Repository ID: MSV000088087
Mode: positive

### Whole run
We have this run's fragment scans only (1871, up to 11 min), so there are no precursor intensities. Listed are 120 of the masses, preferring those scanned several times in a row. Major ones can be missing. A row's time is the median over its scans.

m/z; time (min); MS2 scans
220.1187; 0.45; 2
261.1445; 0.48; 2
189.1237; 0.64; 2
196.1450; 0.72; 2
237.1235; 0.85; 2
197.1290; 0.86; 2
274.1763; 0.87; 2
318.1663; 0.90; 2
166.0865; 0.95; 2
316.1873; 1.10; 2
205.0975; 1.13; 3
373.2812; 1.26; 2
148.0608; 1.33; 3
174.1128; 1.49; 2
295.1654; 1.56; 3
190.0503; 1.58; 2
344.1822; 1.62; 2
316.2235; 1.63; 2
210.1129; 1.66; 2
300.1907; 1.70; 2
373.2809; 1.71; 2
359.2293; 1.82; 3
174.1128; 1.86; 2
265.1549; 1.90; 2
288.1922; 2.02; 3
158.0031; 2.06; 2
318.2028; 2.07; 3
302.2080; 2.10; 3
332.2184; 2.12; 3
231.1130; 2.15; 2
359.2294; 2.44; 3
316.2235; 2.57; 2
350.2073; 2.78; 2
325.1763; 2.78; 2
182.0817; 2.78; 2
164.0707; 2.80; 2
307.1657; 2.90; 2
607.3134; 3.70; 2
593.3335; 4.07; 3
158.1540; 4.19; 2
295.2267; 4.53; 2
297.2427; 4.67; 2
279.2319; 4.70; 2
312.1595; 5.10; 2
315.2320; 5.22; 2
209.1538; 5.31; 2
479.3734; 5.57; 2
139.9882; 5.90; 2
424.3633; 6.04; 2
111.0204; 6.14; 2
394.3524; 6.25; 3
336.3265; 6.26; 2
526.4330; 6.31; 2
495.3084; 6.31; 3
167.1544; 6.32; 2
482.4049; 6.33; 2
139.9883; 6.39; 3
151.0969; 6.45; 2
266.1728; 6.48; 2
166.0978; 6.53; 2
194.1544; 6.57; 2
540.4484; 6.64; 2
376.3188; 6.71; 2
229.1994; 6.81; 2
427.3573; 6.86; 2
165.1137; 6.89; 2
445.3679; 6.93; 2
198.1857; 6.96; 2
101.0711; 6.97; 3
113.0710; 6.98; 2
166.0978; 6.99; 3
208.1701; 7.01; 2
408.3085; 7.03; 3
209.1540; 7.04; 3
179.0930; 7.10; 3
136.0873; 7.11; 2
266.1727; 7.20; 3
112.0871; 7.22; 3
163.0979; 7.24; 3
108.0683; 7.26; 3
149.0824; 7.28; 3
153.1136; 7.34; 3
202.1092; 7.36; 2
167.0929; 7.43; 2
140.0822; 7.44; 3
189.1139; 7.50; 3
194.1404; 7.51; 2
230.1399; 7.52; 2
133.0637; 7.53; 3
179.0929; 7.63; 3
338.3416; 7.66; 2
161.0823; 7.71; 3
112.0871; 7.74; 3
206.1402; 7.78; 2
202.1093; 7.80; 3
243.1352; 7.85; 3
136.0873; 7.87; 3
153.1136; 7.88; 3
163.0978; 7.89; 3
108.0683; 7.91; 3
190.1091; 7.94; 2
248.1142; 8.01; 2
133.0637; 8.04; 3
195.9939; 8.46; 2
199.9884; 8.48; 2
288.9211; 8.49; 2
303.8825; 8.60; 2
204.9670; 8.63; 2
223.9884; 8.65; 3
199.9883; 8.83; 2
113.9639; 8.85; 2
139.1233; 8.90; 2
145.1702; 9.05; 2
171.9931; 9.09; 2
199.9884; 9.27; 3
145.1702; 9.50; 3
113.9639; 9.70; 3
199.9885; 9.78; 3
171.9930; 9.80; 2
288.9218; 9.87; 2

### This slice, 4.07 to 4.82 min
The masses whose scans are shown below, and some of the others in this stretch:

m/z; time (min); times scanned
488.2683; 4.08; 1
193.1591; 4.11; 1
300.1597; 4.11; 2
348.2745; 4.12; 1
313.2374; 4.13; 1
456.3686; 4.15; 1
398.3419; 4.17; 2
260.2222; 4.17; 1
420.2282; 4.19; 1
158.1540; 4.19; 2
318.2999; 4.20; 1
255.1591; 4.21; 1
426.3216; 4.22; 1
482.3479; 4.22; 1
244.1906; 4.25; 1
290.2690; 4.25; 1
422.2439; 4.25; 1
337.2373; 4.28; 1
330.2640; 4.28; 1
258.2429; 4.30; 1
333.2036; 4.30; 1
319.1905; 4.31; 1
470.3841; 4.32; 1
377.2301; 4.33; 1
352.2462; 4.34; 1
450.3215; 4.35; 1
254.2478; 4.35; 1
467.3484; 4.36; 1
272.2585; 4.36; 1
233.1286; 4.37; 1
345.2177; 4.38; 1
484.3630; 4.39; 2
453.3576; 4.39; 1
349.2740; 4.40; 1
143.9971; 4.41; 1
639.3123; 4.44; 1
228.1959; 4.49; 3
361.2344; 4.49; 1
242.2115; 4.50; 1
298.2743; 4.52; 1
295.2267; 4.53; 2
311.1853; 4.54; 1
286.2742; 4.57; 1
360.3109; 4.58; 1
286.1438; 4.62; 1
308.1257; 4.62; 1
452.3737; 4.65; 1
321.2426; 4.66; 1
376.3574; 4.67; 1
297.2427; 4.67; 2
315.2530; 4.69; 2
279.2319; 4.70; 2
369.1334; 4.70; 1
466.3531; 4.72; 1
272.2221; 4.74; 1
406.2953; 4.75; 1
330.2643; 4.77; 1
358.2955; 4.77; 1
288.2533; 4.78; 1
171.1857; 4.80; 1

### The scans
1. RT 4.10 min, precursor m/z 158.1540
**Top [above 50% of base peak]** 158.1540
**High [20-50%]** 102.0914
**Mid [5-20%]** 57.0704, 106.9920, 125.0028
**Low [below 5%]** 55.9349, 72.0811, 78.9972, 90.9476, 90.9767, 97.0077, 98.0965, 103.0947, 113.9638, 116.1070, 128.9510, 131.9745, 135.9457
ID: Composition C9H20NO+; not identified further.
Fragment ions: 57.0704 C4H9+; 72.0811 C4H10N+ loss of C5H10O; 102.0914 C5H12NO+ loss of C4H8; 158.1540 C9H20NO+ (precursor)

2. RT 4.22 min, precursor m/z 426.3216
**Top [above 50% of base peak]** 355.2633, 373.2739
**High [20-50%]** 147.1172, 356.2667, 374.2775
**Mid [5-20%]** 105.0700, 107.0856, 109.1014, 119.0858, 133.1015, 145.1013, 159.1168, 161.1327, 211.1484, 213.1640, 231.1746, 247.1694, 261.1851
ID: [M+NH4]+ of C24H40O5: cholic acid, CC(CCC(=O)O)C1CCC2C3C(O)CC4CC(O)CCC4(C)C3CC(O)C12C, or an isomer much like it. Class: Steroids and steroid derivatives.
Fragment ions: 105.0700 C8H9+; 107.0856 C8H11+; 109.1014 C8H13+; 119.0858 C9H11+; 133.1015 C10H13+; 145.1013 C11H13+; 147.1172 C11H15+; 159.1168 C12H15+; 161.1327 C12H17+; 211.1484 C16H19+; 213.1640 C16H21+; 231.1746 C16H23O+; 355.2633 C24H35O2+; 373.2739 C24H37O3+ loss of 2 H2O + NH3
Possible structures for C24H40O5 [M+NH4]+ (probability): cholic acid, CC(CCC(=O)O)C1CCC2C3C(O)CC4CC(O)CCC4(C)C3CC(O)C12C: 45%; Muricholic acid, CC(CCC(=O)O)C1CCC2C3C(O)C(O)C4CC(O)CCC4(C)C3CCC12C: 10%; CC(CCC(=O)O)C1C(O)CC2C3C(O)CC4CCCCC4(C)C3CC(O)C21C: 7%; CC(CCC(=O)O)C1CC(O)C2C3CCC4CC(O)CCC4(C)C3C(O)CC12C: 5%; 1,3,12-Trihydroxycholan-24-oic acid, CC(CCC(=O)O)C1CCC2C3CCC4CC(O)CC(O)C4(C)C3CC(O)C12C: 4%; not listed: 29%

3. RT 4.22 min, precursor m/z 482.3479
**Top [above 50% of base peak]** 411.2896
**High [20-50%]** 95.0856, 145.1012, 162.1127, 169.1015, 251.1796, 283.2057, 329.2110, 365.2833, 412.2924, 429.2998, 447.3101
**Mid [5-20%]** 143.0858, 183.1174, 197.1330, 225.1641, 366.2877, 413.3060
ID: Composition C27H48NO6+; not identified further. Class: Steroids and steroid derivatives.
Fragment ions: 95.0856 C7H11+; 143.0858 C11H11+; 145.1012 C11H13+; 162.1127 C7H16NO3+; 169.1015 C13H13+; 183.1174 C14H15+; 197.1330 C15H17+; 225.1641 C17H21+; 251.1796 C19H23+; 365.2833 C26H37O+; 411.2896 C27H39O3+; 429.2998 C27H41O4+ loss of 2 H2O + NH3; 447.3101 C27H43O5+ loss of H2O + NH3

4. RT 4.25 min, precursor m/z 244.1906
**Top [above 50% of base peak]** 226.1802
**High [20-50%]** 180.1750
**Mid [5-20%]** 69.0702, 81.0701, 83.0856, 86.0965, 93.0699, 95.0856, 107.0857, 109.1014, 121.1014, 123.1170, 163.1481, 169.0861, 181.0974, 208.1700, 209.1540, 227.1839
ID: Likely formula C13H25NO3 ([M+H]+, ion C13H26NO3+). Class: Fatty Acyls.
Fragment ions: 69.0702 C5H9+; 81.0701 C6H9+; 83.0856 C6H11+; 86.0965 C5H12N+; 93.0699 C7H9+; 95.0856 C7H11+; 107.0857 C8H11+; 109.1014 C8H13+; 121.1014 C9H13+; 123.1170 C9H15+; 163.1481 C12H19+; 180.1750 C12H22N+ loss of CH2O2 + H2O; 208.1700 C13H22NO+ loss of 2 H2O; 209.1540 C13H21O2+ loss of H2O + NH3; 226.1802 C13H24NO2+ loss of H2O
Possible structures for C13H25NO3 [M+H]+ (probability): 13-amino-13-oxotridecanoic acid, NC(=O)CCCCCCCCCCCC(=O)O (in silico): 21%; not listed: 79%

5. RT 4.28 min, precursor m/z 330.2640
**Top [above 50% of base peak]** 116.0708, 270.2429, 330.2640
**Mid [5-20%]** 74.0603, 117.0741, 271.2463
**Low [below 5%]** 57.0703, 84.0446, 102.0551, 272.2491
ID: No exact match. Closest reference: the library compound, CCCCCCCCCCCCNC(CC(=O)O)C(=O)O ([M+H]+ 302.2326), shifted by +28.0313 (+C2H4). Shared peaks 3, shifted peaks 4. That gives C18H35NO4 ([M+H]+). The link is tentative.
Fragment ions: 57.0703 C4H9+; 84.0446 C4H6NO+; 102.0551 C4H8NO2+; 116.0708 C5H10NO2+; 270.2429 C16H32NO2+ loss of C2H4O2; 330.2640 C18H36NO4+ (precursor)

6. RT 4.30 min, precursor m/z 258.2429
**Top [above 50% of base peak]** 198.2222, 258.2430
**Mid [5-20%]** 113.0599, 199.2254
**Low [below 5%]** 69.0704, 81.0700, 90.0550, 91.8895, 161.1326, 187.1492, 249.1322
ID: Likely formula C15H31NO2 ([M+H]+, ion C15H32NO2+). Class: Carboxylic acids and derivatives.
Fragment ions: 69.0704 C5H9+; 90.0550 C3H8NO2+; 113.0599 C6H9O2+; 198.2222 C13H28N+ loss of C2H4O2; 258.2430 C15H32NO2+ (precursor)
Possible structures for C15H31NO2 [M+H]+ (probability): 3-(dodecylamino)propanoic acid, CCCCCCCCCCCCNCCC(=O)O: 48%; not listed: 52%

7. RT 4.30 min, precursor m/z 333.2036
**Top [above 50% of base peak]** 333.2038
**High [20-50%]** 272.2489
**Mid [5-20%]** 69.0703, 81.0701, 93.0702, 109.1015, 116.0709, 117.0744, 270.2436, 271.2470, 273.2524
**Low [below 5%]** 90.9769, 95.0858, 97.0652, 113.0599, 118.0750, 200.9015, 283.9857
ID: Composition C18H30NaO4+; not identified further. This ion alone may not settle the call.

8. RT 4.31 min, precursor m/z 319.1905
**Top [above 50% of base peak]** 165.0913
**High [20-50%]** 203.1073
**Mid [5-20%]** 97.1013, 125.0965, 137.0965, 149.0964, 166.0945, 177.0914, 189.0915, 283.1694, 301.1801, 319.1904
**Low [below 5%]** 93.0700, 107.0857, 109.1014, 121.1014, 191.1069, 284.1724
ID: Composition C19H27O4+; not identified further.
Fragment ions: 93.0700 C7H9+; 97.1013 C7H13+; 109.1014 C8H13+; 125.0965 C8H13O+; 137.0965 C9H13O+; 149.0964 C10H13O+; 165.0913 C10H13O2+; 177.0914 C11H13O2+; 189.0915 C12H13O2+; 203.1073 C13H15O2+; 283.1694 C19H23O2+ loss of 2 H2O; 301.1801 C19H25O3+ loss of H2O; 319.1904 C19H27O4+ (precursor)

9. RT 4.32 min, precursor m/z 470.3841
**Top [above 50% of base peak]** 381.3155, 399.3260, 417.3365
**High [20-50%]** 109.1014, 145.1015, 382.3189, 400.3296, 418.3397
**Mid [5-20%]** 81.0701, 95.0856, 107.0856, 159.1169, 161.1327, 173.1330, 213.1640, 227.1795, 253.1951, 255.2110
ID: Likely formula C27H48O5 ([M+NH4]+, ion C27H52NO5+). Class: Steroids and steroid derivatives.
Fragment ions: 81.0701 C6H9+; 95.0856 C7H11+; 107.0856 C8H11+; 109.1014 C8H13+; 145.1015 C11H13+; 159.1169 C12H15+; 161.1327 C12H17+; 173.1330 C13H17+; 213.1640 C16H21+; 227.1795 C17H23+; 253.1951 C19H25+; 255.2110 C19H27+; 381.3155 C27H41O+; 399.3260 C27H43O2+; 417.3365 C27H45O3+ loss of 2 H2O + NH3
Possible structures for C27H48O5 [M+NH4]+ (probability): 5beta-Bufol, CC(CCCC(C)(O)CO)C1CCC2C3C(O)CC4CC(O)CCC4(C)C3CC(O)C12C: 14%; 5b-Cholestane-3a,7a,12a,24,25-pentol, CC(CCC(O)C(C)(C)O)C1CCC2C3C(O)CC4CC(O)CCC4(C)C3CC(O)C12C: 8%; 5b-Cholestane-3a,7a,12a,23R,25-pentol, CC(CC(O)CC(C)(C)O)C1CCC2C3C(O)CC4CC(O)CCC4(C)C3CC(O)C12C: 5%; 5beta-cholestane-3alpha,7alpha,12alpha,24,26-pentol, CC(CO)C(O)CCC(C)C1CCC2C3C(O)CC4CC(O)CCC4(C)C3CC(O)C12C: 4%; not listed: 69%

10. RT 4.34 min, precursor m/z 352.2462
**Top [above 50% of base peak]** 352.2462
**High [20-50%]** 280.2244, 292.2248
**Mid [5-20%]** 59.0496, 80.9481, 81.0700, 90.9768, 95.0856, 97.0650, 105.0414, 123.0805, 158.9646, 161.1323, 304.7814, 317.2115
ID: Comes out with scan 5, and the two masses fit one molecule, C18H35NO4, as [M+H]+ there and [M+Na]+ here. That would make the ion C18H35NNaO4+.
Fragment ions: 59.0496 C3H7O+; 81.0700 C6H9+; 95.0856 C7H11+; 97.0650 C6H9O+; 123.0805 C8H11O+; 161.1323 C12H17+; 280.2244 C15H31NNaO2+ loss of C3H4O2; 292.2248 C16H31NNaO2+ loss of C2H4O2; 352.2462 C18H35NNaO4+ (precursor)

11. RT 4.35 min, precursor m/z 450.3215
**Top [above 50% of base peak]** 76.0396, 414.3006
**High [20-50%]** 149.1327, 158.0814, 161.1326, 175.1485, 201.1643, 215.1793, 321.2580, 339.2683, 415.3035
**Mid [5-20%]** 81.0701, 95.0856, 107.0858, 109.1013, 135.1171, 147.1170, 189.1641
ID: [M+H]+ of Glycoursodeoxycholic acid (C26H43NO5); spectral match. CC(CCC(=O)NCC(=O)O)C1CCC2C3C(O)CC4CC(O)CCC4(C)C3CCC12C Alternative with the same formula: glycodeoxycholic acid (CC(CCC(=O)NCC(=O)O)C1CCC2C3CCC4CC(O)CCC4(C)C3CC(O)C12C). Belongs to Lipids and lipid-like molecules / Steroids and steroid derivatives.
Fragment ions: 76.0396 C2H6NO2+; 81.0701 C6H9+; 95.0856 C7H11+; 107.0858 C8H11+; 109.1013 C8H13+; 135.1171 C10H15+; 147.1170 C11H15+; 149.1327 C11H17+; 158.0814 C7H12NO3+; 161.1326 C12H17+; 175.1485 C13H19+; 189.1641 C14H21+; 201.1643 C15H21+; 215.1793 C16H23+; 321.2580 C24H33+; 339.2683 C24H35O+; 414.3006 C26H40NO3+ loss of 2 H2O

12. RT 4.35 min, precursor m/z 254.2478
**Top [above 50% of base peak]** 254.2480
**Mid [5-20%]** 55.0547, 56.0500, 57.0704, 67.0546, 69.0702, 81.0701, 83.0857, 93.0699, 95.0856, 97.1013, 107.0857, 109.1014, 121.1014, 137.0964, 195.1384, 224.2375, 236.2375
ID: Composition C16H32NO+; not identified further.
Fragment ions: 55.0547 C4H7+; 56.0500 C3H6N+; 57.0704 C4H9+; 67.0546 C5H7+; 69.0702 C5H9+; 81.0701 C6H9+; 83.0857 C6H11+; 93.0699 C7H9+; 95.0856 C7H11+; 97.1013 C7H13+; 107.0857 C8H11+; 109.1014 C8H13+; 121.1014 C9H13+; 137.0964 C9H13O+; 224.2375 C15H30N+ loss of CH2O; 236.2375 C16H30N+ loss of H2O; 254.2480 C16H32NO+ (precursor)

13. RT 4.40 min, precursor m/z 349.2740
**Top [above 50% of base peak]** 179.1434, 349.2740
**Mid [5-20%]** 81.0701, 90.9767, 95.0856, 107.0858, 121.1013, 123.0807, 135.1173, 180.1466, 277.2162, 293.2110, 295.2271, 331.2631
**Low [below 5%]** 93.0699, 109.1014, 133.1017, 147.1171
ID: Composition C22H37O3+; not identified further.
Fragment ions: 81.0701 C6H9+; 93.0699 C7H9+; 95.0856 C7H11+; 107.0858 C8H11+; 109.1014 C8H13+; 121.1013 C9H13+; 123.0807 C8H11O+; 133.1017 C10H13+; 135.1173 C10H15+; 147.1171 C11H15+; 179.1434 C12H19O+; 277.2162 C18H29O2+ loss of C4H8O; 293.2110 C18H29O3+ loss of C4H8; 295.2271 C18H31O3+ loss of C4H6; 331.2631 C22H35O2+ loss of H2O; 349.2740 C22H37O3+ (precursor)

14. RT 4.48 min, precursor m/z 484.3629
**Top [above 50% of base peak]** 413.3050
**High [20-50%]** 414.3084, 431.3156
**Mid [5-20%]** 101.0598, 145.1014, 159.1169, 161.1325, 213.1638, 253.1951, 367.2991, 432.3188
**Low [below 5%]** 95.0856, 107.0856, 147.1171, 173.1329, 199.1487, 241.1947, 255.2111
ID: Likely formula C27H46O6 ([M+NH4]+, ion C27H50NO6+). Class: Steroids and steroid derivatives.
Fragment ions: 101.0598 C5H9O2+; 107.0856 C8H11+; 145.1014 C11H13+; 147.1171 C11H15+; 159.1169 C12H15+; 161.1325 C12H17+; 173.1329 C13H17+; 199.1487 C15H19+; 213.1638 C16H21+; 241.1947 C18H25+; 253.1951 C19H25+; 255.2111 C19H27+; 367.2991 C26H39O+; 413.3050 C27H41O3+; 431.3156 C27H43O4+ loss of 2 H2O + NH3
Possible structures for C27H46O6 [M+NH4]+ (probability): CC(CCC(O)C(C)C(=O)O)C1CCC2C3C(O)CC4CC(O)CCC4(C)C3CC(O)C12C: 13%; CC(CCCC(C)(O)C(=O)O)C1CCC2C3C(O)CC4CC(O)CCC4(C)C3CC(O)C12C: 11%; CC(CCC(O)C(C)C(=O)O)C1C(O)CC2C3C(O)CC4CC(O)CCC4(C)C3CCC21C: 3%; not listed: 73%

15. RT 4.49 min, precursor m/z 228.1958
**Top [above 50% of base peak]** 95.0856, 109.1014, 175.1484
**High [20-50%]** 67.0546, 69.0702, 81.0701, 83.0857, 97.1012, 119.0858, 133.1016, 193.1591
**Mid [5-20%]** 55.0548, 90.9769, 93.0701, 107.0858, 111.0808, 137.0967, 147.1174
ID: Composition C13H26NO2+; not identified further. Class: Fatty Acyls.
Fragment ions: 55.0548 C4H7+; 67.0546 C5H7+; 69.0702 C5H9+; 81.0701 C6H9+; 83.0857 C6H11+; 93.0701 C7H9+; 95.0856 C7H11+; 97.1012 C7H13+; 107.0858 C8H11+; 109.1014 C8H13+; 111.0808 C7H11O+; 119.0858 C9H11+; 133.1016 C10H13+; 147.1174 C11H15+; 175.1484 C13H19+ loss of 2 H2O + NH3; 193.1591 C13H21O+ loss of H2O + NH3

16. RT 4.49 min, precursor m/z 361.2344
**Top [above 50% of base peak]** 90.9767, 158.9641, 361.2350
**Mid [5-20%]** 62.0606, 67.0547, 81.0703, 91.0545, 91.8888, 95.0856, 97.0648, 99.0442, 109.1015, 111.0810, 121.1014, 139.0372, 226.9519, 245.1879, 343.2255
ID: Composition C20H34NaO4+; not identified further. A better scan would help confirm this. Some main peaks are unassigned, so the spectrum may be mixed.

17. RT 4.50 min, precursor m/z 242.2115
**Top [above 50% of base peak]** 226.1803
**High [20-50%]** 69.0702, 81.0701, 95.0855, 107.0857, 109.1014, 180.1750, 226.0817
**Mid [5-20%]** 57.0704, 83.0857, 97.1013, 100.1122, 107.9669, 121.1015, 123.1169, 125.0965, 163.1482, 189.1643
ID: Composition C14H28NO2+; not identified further.
Fragment ions: 57.0704 C4H9+; 69.0702 C5H9+; 81.0701 C6H9+; 83.0857 C6H11+; 95.0855 C7H11+; 97.1013 C7H13+; 107.0857 C8H11+; 109.1014 C8H13+; 121.1015 C9H13+; 123.1169 C9H15+; 125.0965 C8H13O+; 163.1482 C12H19+; 180.1750 C12H22N+ loss of C2H6O2; 189.1643 C14H21+ loss of 2 H2O + NH3; 226.1803 C13H24NO2+ loss of CH4

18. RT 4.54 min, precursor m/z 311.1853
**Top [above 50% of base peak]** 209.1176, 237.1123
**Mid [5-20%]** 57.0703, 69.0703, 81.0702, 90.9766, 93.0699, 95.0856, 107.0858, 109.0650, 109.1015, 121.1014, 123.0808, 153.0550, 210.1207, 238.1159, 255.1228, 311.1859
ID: Ion formula probably C17H27O5+.
Fragment ions: 57.0703 C4H9+; 69.0703 C5H9+; 81.0702 C6H9+; 93.0699 C7H9+; 95.0856 C7H11+; 107.0858 C8H11+; 109.0650 C7H9O+; 109.1015 C8H13+; 121.1014 C9H13+; 123.0808 C8H11O+; 153.0550 C8H9O3+; 209.1176 C12H17O3+; 237.1123 C13H17O4+ loss of C4H10O; 255.1228 C13H19O5+ loss of C4H8; 311.1859 C17H27O5+ (precursor)

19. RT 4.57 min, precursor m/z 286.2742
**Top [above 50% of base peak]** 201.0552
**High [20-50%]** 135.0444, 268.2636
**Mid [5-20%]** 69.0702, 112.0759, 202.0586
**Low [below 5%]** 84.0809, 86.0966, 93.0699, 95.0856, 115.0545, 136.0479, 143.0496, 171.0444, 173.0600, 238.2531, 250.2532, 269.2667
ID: Ion formula probably C17H36NO2+. This ion alone may not settle the call. Some main peaks are unassigned, so the spectrum may be mixed.

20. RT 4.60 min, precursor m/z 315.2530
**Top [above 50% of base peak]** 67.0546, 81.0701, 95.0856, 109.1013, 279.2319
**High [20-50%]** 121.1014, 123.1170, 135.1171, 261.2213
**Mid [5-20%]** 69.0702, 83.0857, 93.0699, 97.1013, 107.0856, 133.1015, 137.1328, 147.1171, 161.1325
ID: Likely formula C18H34O4 ([M+H]+, ion C18H35O4+).
Fragment ions: 67.0546 C5H7+; 69.0702 C5H9+; 81.0701 C6H9+; 83.0857 C6H11+; 93.0699 C7H9+; 95.0856 C7H11+; 97.1013 C7H13+; 107.0856 C8H11+; 109.1013 C8H13+; 121.1014 C9H13+; 123.1170 C9H15+; 133.1015 C10H13+; 135.1171 C10H15+; 137.1328 C10H17+; 147.1171 C11H15+; 161.1325 C12H17+; 261.2213 C18H29O+ loss of 3 H2O; 279.2319 C18H31O2+ loss of 2 H2O
Possible structures for C18H34O4 [M+H]+ (probability): 18-hydroxy-(9,10)-epoxy-octadecanoate, O=C(O)CCCCCCCC1OC1CCCCCCCCO: 10%; not listed: 90%

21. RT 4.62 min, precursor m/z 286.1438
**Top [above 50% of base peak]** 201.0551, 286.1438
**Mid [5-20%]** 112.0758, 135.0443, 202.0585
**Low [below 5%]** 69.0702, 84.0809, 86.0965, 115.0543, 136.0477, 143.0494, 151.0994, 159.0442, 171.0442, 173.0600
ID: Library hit: Piperine; C17H19NO3; [M+H]+; O=C(C=CC=Cc1ccc2c(c1)OCO2)N1CCCCC1. (Alkaloids and derivatives).
Fragment ions: 84.0809 C5H10N+ tetrahydropyridinium (piperidine type); 86.0965 C5H12N+ from *N1CCCCC1; 112.0758 C6H10NO+ from *C(=O)N1CCCCC1; 115.0543 C9H7+; 135.0443 C8H7O2+; 143.0494 C10H7O+; 159.0442 C10H7O2+; 171.0442 C11H7O2+; 173.0600 C11H9O2+ from *C=CC=Cc1ccc2c(c1)OCO2; 201.0551 C12H9O3+ from *C(=O)C=CC=Cc1ccc2c(c1)OCO2; 286.1438 C17H20NO3+ (precursor)

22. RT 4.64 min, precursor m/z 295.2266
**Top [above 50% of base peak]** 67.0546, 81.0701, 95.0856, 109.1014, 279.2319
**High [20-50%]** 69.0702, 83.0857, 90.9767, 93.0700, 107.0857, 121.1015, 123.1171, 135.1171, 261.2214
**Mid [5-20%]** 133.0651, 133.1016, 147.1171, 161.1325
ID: Composition C18H31O3+; not identified further.
Fragment ions: 67.0546 C5H7+; 69.0702 C5H9+; 81.0701 C6H9+; 83.0857 C6H11+; 93.0700 C7H9+; 95.0856 C7H11+; 107.0857 C8H11+; 109.1014 C8H13+; 121.1015 C9H13+; 123.1171 C9H15+; 133.0651 C9H9O+; 133.1016 C10H13+; 135.1171 C10H15+; 147.1171 C11H15+; 161.1325 C12H17+

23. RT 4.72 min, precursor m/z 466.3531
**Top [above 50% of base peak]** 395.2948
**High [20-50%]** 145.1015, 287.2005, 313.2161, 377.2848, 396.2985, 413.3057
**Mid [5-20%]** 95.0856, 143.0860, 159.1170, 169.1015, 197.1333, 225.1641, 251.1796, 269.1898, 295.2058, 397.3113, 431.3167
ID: Likely formula C27H44O5 ([M+NH4]+, ion C27H48NO5+). Class: Steroids and steroid derivatives.
Fragment ions: 95.0856 C7H11+; 143.0860 C11H11+; 145.1015 C11H13+; 159.1170 C12H15+; 169.1015 C13H13+; 197.1333 C15H17+; 225.1641 C17H21+; 251.1796 C19H23+; 377.2848 C27H37O+; 395.2948 C27H39O2+; 413.3057 C27H41O3+ loss of 2 H2O + NH3; 431.3167 C27H43O4+ loss of H2O + NH3
Possible structures for C27H44O5 [M+NH4]+ (probability): 3alpha,12alpha-Dihydroxy-7-oxo-5beta-cholestan-26-oic acid, CC(CCCC(C)C1CCC2C3C(=O)CC4CC(O)CCC4(C)C3CC(O)C12C)C(=O)O: 15%; CC1(C)CCC(C(C)(O)C2CCC3(O)C4=CCC5CC(O)C(O)CC5(C)C4CCC23C)O1: 4%; not listed: 81%

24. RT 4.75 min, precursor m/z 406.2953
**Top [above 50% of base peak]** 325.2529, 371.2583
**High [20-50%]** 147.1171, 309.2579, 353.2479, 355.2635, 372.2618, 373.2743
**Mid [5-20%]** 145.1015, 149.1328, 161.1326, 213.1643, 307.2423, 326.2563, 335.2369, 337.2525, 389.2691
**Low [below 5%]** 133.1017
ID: Composition C24H40NO4+; not identified further. Class: Steroids and steroid derivatives.
Fragment ions: 133.1017 C10H13+; 145.1015 C11H13+; 147.1171 C11H15+; 149.1328 C11H17+; 161.1326 C12H17+; 213.1643 C16H21+; 307.2423 C23H31+; 309.2579 C23H33+; 325.2529 C23H33O+; 335.2369 C24H31O+; 353.2479 C24H33O2+ loss of 2 H2O + NH3; 371.2583 C24H35O3+ loss of H2O + NH3; 389.2691 C24H37O4+ loss of NH3

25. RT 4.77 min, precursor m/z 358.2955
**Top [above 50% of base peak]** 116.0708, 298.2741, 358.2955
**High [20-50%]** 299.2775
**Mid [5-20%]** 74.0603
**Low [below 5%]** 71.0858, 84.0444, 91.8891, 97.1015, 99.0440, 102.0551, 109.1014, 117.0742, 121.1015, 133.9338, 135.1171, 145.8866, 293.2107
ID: Composition C20H40NO4+; not identified further. Class: Carboxylic acids and derivatives.
Fragment ions: 74.0603 C3H8NO+; 116.0708 C5H10NO2+; 298.2741 C18H36NO2+ loss of C2H4O2; 358.2955 C20H40NO4+ (precursor)

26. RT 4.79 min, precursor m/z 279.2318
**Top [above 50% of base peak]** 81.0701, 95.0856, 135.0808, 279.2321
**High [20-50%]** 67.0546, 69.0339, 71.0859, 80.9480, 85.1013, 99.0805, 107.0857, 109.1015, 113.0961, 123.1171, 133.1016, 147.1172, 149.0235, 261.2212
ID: Comes out with scan 20, and together they fit one molecule, C18H34O4, as [M+H]+ there and [M+H-2H2O]+ here. The ion is then C18H31O2+.
Fragment ions: 67.0546 C5H7+; 69.0339 C4H5O+; 71.0859 C5H11+; 81.0701 C6H9+; 85.1013 C6H13+; 95.0856 C7H11+; 99.0805 C6H11O+; 107.0857 C8H11+; 109.1015 C8H13+; 113.0961 C7H13O+; 123.1171 C9H15+; 133.1016 C10H13+; 135.0808 C9H11O+; 147.1172 C11H15+; 261.2212 C18H29O+ loss of H2O; 279.2321 C18H31O2+ (precursor)

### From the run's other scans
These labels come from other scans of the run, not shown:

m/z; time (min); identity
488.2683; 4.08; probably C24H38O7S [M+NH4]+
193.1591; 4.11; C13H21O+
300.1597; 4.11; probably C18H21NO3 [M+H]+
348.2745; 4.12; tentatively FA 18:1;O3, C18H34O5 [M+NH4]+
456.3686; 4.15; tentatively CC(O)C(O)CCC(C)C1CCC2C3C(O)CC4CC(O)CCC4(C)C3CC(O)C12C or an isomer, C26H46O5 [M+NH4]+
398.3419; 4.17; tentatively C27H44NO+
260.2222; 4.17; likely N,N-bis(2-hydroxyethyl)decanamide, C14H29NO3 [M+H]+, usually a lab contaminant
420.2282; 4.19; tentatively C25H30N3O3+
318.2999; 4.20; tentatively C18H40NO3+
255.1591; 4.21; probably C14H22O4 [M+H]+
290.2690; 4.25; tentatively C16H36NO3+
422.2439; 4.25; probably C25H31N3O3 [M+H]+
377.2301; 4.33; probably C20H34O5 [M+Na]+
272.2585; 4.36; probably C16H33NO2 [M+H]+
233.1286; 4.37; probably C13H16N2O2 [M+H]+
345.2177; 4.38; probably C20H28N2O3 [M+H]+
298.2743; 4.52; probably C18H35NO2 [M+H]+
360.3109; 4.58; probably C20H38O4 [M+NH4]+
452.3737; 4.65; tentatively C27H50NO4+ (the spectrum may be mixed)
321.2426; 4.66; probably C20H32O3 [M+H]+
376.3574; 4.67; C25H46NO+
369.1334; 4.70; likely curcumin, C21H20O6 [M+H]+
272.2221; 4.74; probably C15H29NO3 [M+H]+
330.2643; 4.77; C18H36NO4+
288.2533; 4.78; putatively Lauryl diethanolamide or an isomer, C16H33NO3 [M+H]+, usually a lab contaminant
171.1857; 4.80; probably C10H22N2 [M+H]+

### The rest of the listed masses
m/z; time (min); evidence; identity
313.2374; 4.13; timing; probably [M+H-H2O]+ of the molecule that gives 348.2745 (tentatively FA 18:1;O3)
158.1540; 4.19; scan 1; C9H20NO+
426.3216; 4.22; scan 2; cholic acid or an isomer, C24H40O5 [M+NH4]+
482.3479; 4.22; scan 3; C27H48NO6+
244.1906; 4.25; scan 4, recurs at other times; probably C13H25NO3 [M+H]+ (perhaps background, or a peak's tail)
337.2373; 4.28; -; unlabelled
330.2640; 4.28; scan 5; probably C18H35NO4 [M+H]+
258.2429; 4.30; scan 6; probably C15H31NO2 [M+H]+
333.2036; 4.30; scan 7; probably C18H30NaO4+
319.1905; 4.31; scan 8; C19H27O4+
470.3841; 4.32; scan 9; probably C27H48O5 [M+NH4]+
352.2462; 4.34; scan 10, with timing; probably [M+Na]+ of the molecule that gives 330.2640 (C18H35NO4)
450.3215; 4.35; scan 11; putatively Glycoursodeoxycholic acid or an isomer, C26H43NO5 [M+H]+
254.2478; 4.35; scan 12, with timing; probably [M+H-H2O]+ of the molecule that gives 272.2585 (C16H33NO2)
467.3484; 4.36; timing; probably [M+NH4]+ of the molecule that gives 450.3215 (putatively Glycoursodeoxycholic acid or an isomer)
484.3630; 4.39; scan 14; probably C27H46O6 [M+NH4]+
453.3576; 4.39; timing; probably [M+H]+ of the molecule that gives 470.3841 (C27H48O5)
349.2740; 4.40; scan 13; C22H37O3+
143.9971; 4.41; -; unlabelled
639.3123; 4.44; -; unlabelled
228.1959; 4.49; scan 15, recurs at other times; C13H26NO2+ (perhaps background, or a peak's tail)
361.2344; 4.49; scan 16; probably C20H34NaO4+ (the spectrum may be mixed)
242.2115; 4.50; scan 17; C14H28NO2+
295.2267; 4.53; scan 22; C18H31O3+
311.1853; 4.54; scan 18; tentatively C17H27O5+
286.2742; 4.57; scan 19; tentatively C17H36NO2+ (the spectrum may be mixed)
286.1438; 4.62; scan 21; putatively Piperine, C17H19NO3 [M+H]+
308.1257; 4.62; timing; probably [M+Na]+ of the molecule that gives 286.1438 (putatively Piperine)
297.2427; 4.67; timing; probably [M+H-H2O]+ of the molecule that gives 315.2530 (C18H34O4)
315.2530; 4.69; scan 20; probably C18H34O4 [M+H]+
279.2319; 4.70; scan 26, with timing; probably [M+H-2H2O]+ of the molecule that gives 315.2530 (C18H34O4)
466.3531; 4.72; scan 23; probably C27H44O5 [M+NH4]+
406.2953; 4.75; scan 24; C24H40NO4+
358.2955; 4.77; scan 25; C20H40NO4+

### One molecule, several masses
- At 4.12 min, 2 masses probably come from one molecule, tentatively FA 18:1;O3 (C18H34O5): 348.2745 [M+NH4]+ and 313.2374 [M+H-H2O]+.
- At 4.28 min, 2 masses probably come from one molecule, C18H35NO4: 330.2640 [M+H]+ and 352.2462 [M+Na]+.
- At 4.32 min, 2 masses probably come from one molecule, C27H48O5: 470.3841 [M+NH4]+ and 453.3576 [M+H]+.
- At 4.35 min, 2 masses probably come from one molecule, putatively Glycoursodeoxycholic acid or an isomer (C26H43NO5): 450.3215 [M+H]+ and 467.3484 [M+NH4]+.
- At 4.36 min, 2 masses probably come from one molecule, C16H33NO2: 272.2585 [M+H]+ and 254.2478 [M+H-H2O]+.
- At 4.62 min, 2 masses probably come from one molecule, putatively Piperine (C17H19NO3): 286.1438 [M+H]+ and 308.1257 [M+Na]+.
- At 4.69 min, 3 masses probably come from one molecule, C18H34O4: 315.2530 [M+H]+, 297.2427 [M+H-H2O]+ and 279.2319 [M+H-2H2O]+.